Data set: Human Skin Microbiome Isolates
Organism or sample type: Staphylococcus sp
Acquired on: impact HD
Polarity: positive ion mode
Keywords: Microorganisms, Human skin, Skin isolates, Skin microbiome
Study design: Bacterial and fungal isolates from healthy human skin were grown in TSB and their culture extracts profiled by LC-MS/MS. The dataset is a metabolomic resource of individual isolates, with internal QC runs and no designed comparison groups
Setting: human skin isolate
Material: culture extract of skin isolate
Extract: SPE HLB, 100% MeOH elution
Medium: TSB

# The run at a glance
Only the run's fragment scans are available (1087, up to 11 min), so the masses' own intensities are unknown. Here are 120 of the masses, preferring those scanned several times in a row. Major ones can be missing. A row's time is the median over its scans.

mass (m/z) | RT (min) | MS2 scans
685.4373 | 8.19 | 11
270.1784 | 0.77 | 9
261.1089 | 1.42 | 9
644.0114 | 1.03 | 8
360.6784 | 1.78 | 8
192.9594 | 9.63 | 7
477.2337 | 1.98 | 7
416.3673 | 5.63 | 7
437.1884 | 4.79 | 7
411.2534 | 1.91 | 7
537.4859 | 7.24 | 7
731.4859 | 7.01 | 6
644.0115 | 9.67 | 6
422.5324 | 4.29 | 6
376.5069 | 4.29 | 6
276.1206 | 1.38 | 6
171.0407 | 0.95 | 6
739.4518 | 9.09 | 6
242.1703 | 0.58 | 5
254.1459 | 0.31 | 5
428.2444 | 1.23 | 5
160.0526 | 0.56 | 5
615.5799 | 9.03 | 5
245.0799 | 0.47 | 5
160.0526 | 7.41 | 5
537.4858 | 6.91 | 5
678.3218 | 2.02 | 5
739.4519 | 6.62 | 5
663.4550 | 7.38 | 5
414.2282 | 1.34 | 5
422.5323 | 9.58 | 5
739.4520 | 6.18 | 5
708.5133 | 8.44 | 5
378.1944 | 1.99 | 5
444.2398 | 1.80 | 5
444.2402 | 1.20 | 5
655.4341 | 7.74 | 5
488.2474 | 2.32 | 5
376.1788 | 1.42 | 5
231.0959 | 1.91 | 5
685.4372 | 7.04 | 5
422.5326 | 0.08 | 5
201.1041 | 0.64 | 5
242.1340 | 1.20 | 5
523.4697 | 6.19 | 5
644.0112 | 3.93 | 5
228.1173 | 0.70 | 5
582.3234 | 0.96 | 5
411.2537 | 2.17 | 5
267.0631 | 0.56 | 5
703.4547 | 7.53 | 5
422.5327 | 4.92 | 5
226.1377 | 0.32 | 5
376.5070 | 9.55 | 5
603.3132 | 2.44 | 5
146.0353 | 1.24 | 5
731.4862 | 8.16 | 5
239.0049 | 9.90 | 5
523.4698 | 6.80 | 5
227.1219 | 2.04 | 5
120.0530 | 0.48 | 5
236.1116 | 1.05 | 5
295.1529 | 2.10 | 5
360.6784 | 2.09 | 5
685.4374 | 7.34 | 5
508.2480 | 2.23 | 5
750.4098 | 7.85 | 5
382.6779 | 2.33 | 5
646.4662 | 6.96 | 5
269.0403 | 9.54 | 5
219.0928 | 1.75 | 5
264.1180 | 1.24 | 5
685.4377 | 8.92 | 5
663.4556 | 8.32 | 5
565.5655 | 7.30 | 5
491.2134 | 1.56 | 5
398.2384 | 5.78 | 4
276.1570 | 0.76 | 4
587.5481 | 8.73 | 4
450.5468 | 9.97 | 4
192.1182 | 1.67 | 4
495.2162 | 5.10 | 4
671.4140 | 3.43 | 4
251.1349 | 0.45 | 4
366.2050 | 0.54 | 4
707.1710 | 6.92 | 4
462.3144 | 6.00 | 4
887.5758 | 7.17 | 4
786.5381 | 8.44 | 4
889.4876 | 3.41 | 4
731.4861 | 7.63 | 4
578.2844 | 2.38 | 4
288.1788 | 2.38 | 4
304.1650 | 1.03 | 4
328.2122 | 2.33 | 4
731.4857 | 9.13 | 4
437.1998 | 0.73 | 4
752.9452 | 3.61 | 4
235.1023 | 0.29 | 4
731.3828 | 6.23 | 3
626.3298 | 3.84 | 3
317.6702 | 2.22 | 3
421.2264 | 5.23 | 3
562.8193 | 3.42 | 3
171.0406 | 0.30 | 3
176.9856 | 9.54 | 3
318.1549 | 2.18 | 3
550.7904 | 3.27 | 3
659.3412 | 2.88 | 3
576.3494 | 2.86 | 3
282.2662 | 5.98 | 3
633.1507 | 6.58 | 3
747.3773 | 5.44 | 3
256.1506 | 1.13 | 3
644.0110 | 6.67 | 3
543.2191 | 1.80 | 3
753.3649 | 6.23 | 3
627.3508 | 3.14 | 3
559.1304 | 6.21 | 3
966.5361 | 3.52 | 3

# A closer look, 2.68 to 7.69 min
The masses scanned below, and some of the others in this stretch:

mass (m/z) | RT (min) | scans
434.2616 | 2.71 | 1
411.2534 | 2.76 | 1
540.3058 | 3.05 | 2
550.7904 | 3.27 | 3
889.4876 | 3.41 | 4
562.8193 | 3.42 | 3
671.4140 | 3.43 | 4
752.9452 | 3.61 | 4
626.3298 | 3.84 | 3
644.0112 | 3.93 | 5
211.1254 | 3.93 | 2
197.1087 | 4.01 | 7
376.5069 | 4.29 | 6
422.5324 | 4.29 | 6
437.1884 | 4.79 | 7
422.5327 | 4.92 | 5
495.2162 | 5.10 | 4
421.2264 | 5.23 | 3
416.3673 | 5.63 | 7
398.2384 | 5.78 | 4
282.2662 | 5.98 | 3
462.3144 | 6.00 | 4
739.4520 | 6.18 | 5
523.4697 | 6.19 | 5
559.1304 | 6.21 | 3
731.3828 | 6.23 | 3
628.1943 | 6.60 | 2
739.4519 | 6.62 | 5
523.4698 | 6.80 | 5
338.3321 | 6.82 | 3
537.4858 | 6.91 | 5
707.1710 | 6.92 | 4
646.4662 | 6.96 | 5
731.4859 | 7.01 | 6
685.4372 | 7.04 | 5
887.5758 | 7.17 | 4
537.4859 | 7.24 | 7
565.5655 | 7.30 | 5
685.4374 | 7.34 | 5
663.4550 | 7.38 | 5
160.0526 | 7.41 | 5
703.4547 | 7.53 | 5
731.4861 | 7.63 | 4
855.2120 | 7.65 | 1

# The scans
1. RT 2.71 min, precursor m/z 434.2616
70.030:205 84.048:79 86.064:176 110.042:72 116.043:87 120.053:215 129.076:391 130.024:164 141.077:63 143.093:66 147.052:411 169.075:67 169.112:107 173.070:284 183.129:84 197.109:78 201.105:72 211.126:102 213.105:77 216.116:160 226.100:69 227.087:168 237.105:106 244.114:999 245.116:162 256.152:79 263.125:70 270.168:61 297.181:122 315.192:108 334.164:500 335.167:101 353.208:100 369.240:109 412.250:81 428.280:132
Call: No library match. Formula: undetermined. By mass alone: 143.093 C5H11N4O+, 141.077 C5H9N4O+.

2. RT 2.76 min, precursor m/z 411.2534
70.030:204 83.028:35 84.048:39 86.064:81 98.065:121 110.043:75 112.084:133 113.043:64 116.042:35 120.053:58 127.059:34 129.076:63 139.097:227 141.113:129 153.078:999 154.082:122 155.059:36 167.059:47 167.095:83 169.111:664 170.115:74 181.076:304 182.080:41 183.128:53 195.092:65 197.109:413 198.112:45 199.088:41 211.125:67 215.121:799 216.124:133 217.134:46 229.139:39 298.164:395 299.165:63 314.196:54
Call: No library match. Formula: undetermined. By mass alone: 141.113 C6H13N4+, 139.097 C6H11N4+.

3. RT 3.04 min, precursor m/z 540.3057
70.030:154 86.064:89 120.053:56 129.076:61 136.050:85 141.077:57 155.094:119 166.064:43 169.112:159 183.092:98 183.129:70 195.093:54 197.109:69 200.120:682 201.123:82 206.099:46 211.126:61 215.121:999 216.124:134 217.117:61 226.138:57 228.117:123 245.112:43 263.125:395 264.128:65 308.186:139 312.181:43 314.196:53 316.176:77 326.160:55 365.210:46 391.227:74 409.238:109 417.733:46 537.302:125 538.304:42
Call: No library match. Formula: undetermined. By mass alone: 141.077 C5H9N4O+, 136.050 C6H6N3O+.

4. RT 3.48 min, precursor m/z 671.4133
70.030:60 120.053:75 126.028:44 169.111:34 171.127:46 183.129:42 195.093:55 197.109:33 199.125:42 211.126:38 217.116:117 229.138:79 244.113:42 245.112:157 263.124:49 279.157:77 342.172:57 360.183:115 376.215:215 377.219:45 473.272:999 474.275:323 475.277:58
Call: Tentative composition C35H55N6O7+. This spectrum alone may not be enough to confirm it. (p = 0.72).
Peak formulas, by exact mass:
70.030: C3H4NO+
263.124: C10H19N2O6+
279.157: C12H19N6O2+
360.183: C21H22N5O+
376.215: C24H28N2O2+•
473.272: C20H37N6O7+ (loss of C15H18)

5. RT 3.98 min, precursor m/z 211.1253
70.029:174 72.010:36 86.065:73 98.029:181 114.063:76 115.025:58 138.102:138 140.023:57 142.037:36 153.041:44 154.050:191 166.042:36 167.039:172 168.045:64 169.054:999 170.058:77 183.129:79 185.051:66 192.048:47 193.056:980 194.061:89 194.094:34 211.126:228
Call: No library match. Formula: undetermined.

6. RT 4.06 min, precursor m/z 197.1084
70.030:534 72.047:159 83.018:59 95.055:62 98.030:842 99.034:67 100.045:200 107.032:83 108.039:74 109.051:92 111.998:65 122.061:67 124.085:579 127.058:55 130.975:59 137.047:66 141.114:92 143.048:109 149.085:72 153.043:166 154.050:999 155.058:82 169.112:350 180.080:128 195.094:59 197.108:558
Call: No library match. Formula: undetermined. Losses from the precursor: CO to 169.112.

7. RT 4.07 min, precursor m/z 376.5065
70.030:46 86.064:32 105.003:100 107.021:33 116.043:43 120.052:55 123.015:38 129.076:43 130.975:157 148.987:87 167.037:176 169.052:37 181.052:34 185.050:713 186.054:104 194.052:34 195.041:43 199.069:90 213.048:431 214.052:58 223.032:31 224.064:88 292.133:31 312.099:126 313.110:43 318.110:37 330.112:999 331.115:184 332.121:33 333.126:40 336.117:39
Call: Likely inorganic or metal-containing ion. This scan alone may not settle the call. (p = 0.73)

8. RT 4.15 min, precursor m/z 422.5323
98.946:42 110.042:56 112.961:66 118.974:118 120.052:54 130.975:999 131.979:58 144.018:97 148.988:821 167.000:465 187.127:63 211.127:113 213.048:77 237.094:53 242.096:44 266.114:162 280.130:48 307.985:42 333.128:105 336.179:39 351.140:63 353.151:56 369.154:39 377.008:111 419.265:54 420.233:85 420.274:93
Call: Likely inorganic or metal-containing ion. This scan alone may not settle the call. (p = 0.78)

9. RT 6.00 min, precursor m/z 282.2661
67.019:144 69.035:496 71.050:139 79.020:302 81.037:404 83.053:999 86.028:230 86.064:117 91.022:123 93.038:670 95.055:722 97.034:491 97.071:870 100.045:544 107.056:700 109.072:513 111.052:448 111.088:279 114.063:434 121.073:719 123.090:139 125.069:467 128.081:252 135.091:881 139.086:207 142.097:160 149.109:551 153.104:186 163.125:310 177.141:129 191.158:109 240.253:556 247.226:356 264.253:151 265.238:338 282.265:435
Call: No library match. Formula: undetermined. Losses from the precursor: NH3 to 265.238.

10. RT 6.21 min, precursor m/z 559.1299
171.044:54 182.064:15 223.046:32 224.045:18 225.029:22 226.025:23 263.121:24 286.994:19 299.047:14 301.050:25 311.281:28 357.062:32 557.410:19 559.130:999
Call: Tentative composition C26H25ClN6NaO3S+. This scan alone may not settle the call. (p = 0.69).
Peak formulas, by exact mass:
182.064: C9H12NOS+
263.121: C14H19N2OS+
286.994: C10H5ClN4NaO3+
559.130: C26H25ClN6NaO3S+ precursor
Structure candidates for C26H25ClN6O3S [M+Na]+, most likely first:
0.08 N#CCCN(C1CCCC1)S(=O)(=O)c1ccc(Nc2ncc3c(n2)-c2ccc(Cl)cc2NC(=O)C3)cc1
0.03 [C-]#[N+]CCN(C1CCCC1)S(=O)(=O)c1ccc(Nc2ncc3c(n2)-c2ccc(Cl)cc2NC(=O)C3)cc1
0.89 none of these

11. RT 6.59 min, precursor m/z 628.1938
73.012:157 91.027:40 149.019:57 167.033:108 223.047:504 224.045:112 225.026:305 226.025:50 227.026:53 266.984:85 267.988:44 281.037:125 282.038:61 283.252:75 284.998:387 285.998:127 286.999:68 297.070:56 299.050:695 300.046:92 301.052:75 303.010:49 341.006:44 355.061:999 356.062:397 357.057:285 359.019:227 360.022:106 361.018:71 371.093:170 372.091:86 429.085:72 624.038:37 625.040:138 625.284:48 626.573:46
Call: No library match. Ranked ion formulas (unconfirmed): C33H30N3O10+, score 0.18.

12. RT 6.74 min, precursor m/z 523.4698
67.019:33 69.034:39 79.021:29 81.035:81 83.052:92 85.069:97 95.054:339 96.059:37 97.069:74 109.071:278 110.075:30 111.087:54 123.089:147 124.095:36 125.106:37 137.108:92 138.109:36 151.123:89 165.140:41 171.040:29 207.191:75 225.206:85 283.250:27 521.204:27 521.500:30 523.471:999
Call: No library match. Formula: undetermined. By mass alone: 171.040 C6H7N2O4+, 151.123 C9H15N2+, 137.108 C8H13N2+, 69.034 C4H5O+.

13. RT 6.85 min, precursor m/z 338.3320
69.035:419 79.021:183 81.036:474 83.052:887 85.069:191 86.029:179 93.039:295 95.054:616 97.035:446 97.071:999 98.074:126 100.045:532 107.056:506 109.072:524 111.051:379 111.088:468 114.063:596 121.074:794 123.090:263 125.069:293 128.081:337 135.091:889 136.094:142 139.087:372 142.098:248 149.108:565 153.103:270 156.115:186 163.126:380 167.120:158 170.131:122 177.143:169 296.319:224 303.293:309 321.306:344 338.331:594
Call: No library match. Formula: undetermined. Losses from the precursor: NH3 to 321.306, H2O + NH3 to 303.293.

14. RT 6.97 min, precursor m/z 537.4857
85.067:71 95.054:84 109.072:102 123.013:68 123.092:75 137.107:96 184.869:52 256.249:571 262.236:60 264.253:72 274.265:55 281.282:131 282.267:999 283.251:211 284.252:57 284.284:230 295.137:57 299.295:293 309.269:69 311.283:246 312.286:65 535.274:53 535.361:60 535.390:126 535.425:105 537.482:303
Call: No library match. Formula: undetermined. By mass alone: 137.107 C8H13N2+, 123.092 C7H11N2+.

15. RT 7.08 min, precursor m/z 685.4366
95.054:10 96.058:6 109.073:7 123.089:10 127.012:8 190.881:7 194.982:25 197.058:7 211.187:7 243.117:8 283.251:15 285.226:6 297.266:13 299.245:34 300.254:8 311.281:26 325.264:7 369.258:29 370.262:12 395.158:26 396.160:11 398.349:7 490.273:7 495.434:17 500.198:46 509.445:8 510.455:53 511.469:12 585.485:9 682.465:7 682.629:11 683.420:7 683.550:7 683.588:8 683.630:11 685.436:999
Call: Tentative composition C37H67O7P2+. This scan alone may not settle the call.

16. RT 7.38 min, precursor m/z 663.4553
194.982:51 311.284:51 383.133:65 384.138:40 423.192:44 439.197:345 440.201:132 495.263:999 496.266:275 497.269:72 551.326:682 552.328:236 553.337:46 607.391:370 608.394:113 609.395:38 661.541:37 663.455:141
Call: Ion formula C42H64O4P+; adduct and structure open. This scan alone may not settle the call.

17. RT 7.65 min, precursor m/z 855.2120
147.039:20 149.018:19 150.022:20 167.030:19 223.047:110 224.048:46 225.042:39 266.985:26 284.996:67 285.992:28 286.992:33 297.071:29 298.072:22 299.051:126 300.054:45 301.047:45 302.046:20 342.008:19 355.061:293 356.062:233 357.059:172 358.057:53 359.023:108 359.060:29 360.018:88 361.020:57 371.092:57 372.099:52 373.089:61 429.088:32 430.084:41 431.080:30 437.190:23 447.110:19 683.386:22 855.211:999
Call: Tentative composition C42H40NaO18+. This scan alone may not settle the call. (p = 0.78).
Peak formulas, by exact mass:
301.047: C17H10NaO4+
357.059: C16H14NaO8+
359.023: C11H12NaO12+
359.060: C12H16NaO11+
361.020: C16H9O10+
371.092: C23H15O5+
372.099: C23H16O5+•
373.089: C17H18NaO8+
431.080: C15H20NaO13+
437.190: C33H25O+
447.110: C16H24NaO13+
855.211: C42H40NaO18+ precursor

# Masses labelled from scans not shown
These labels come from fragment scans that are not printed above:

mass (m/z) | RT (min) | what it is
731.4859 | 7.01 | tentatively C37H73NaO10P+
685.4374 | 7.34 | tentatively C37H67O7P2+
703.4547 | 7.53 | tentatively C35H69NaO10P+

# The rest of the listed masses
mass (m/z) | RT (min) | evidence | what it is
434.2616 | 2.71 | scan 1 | unassigned
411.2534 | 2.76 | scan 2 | unassigned
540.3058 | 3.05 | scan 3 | unassigned
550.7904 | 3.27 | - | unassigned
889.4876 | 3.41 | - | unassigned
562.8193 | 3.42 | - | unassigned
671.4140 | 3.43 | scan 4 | tentatively C35H55N6O7+
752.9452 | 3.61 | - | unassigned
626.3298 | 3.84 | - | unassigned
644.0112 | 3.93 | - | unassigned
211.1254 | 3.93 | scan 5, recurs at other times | unassigned (perhaps background, or a peak's tail)
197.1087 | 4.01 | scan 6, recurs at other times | unassigned (perhaps background, or a peak's tail)
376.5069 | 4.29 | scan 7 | probably an inorganic or metal-containing ion
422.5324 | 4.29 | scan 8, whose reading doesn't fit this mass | unassigned
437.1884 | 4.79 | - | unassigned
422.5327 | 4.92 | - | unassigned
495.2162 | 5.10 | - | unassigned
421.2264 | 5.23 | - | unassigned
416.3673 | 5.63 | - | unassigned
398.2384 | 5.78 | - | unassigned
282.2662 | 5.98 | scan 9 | unassigned
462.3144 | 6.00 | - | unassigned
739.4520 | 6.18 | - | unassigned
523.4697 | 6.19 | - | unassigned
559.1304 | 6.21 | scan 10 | tentatively C26H25ClN6NaO3S+
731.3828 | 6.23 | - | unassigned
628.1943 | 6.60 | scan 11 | unassigned
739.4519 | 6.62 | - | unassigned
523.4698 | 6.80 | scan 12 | unassigned
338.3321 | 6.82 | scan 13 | unassigned
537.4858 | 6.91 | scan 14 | unassigned
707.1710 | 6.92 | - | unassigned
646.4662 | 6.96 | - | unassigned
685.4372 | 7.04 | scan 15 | tentatively C37H67O7P2+
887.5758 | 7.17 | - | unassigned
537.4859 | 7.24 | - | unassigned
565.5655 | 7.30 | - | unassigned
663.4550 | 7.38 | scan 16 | probably C42H64O4P+
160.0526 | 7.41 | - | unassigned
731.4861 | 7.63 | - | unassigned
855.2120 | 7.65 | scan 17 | tentatively C42H40NaO18+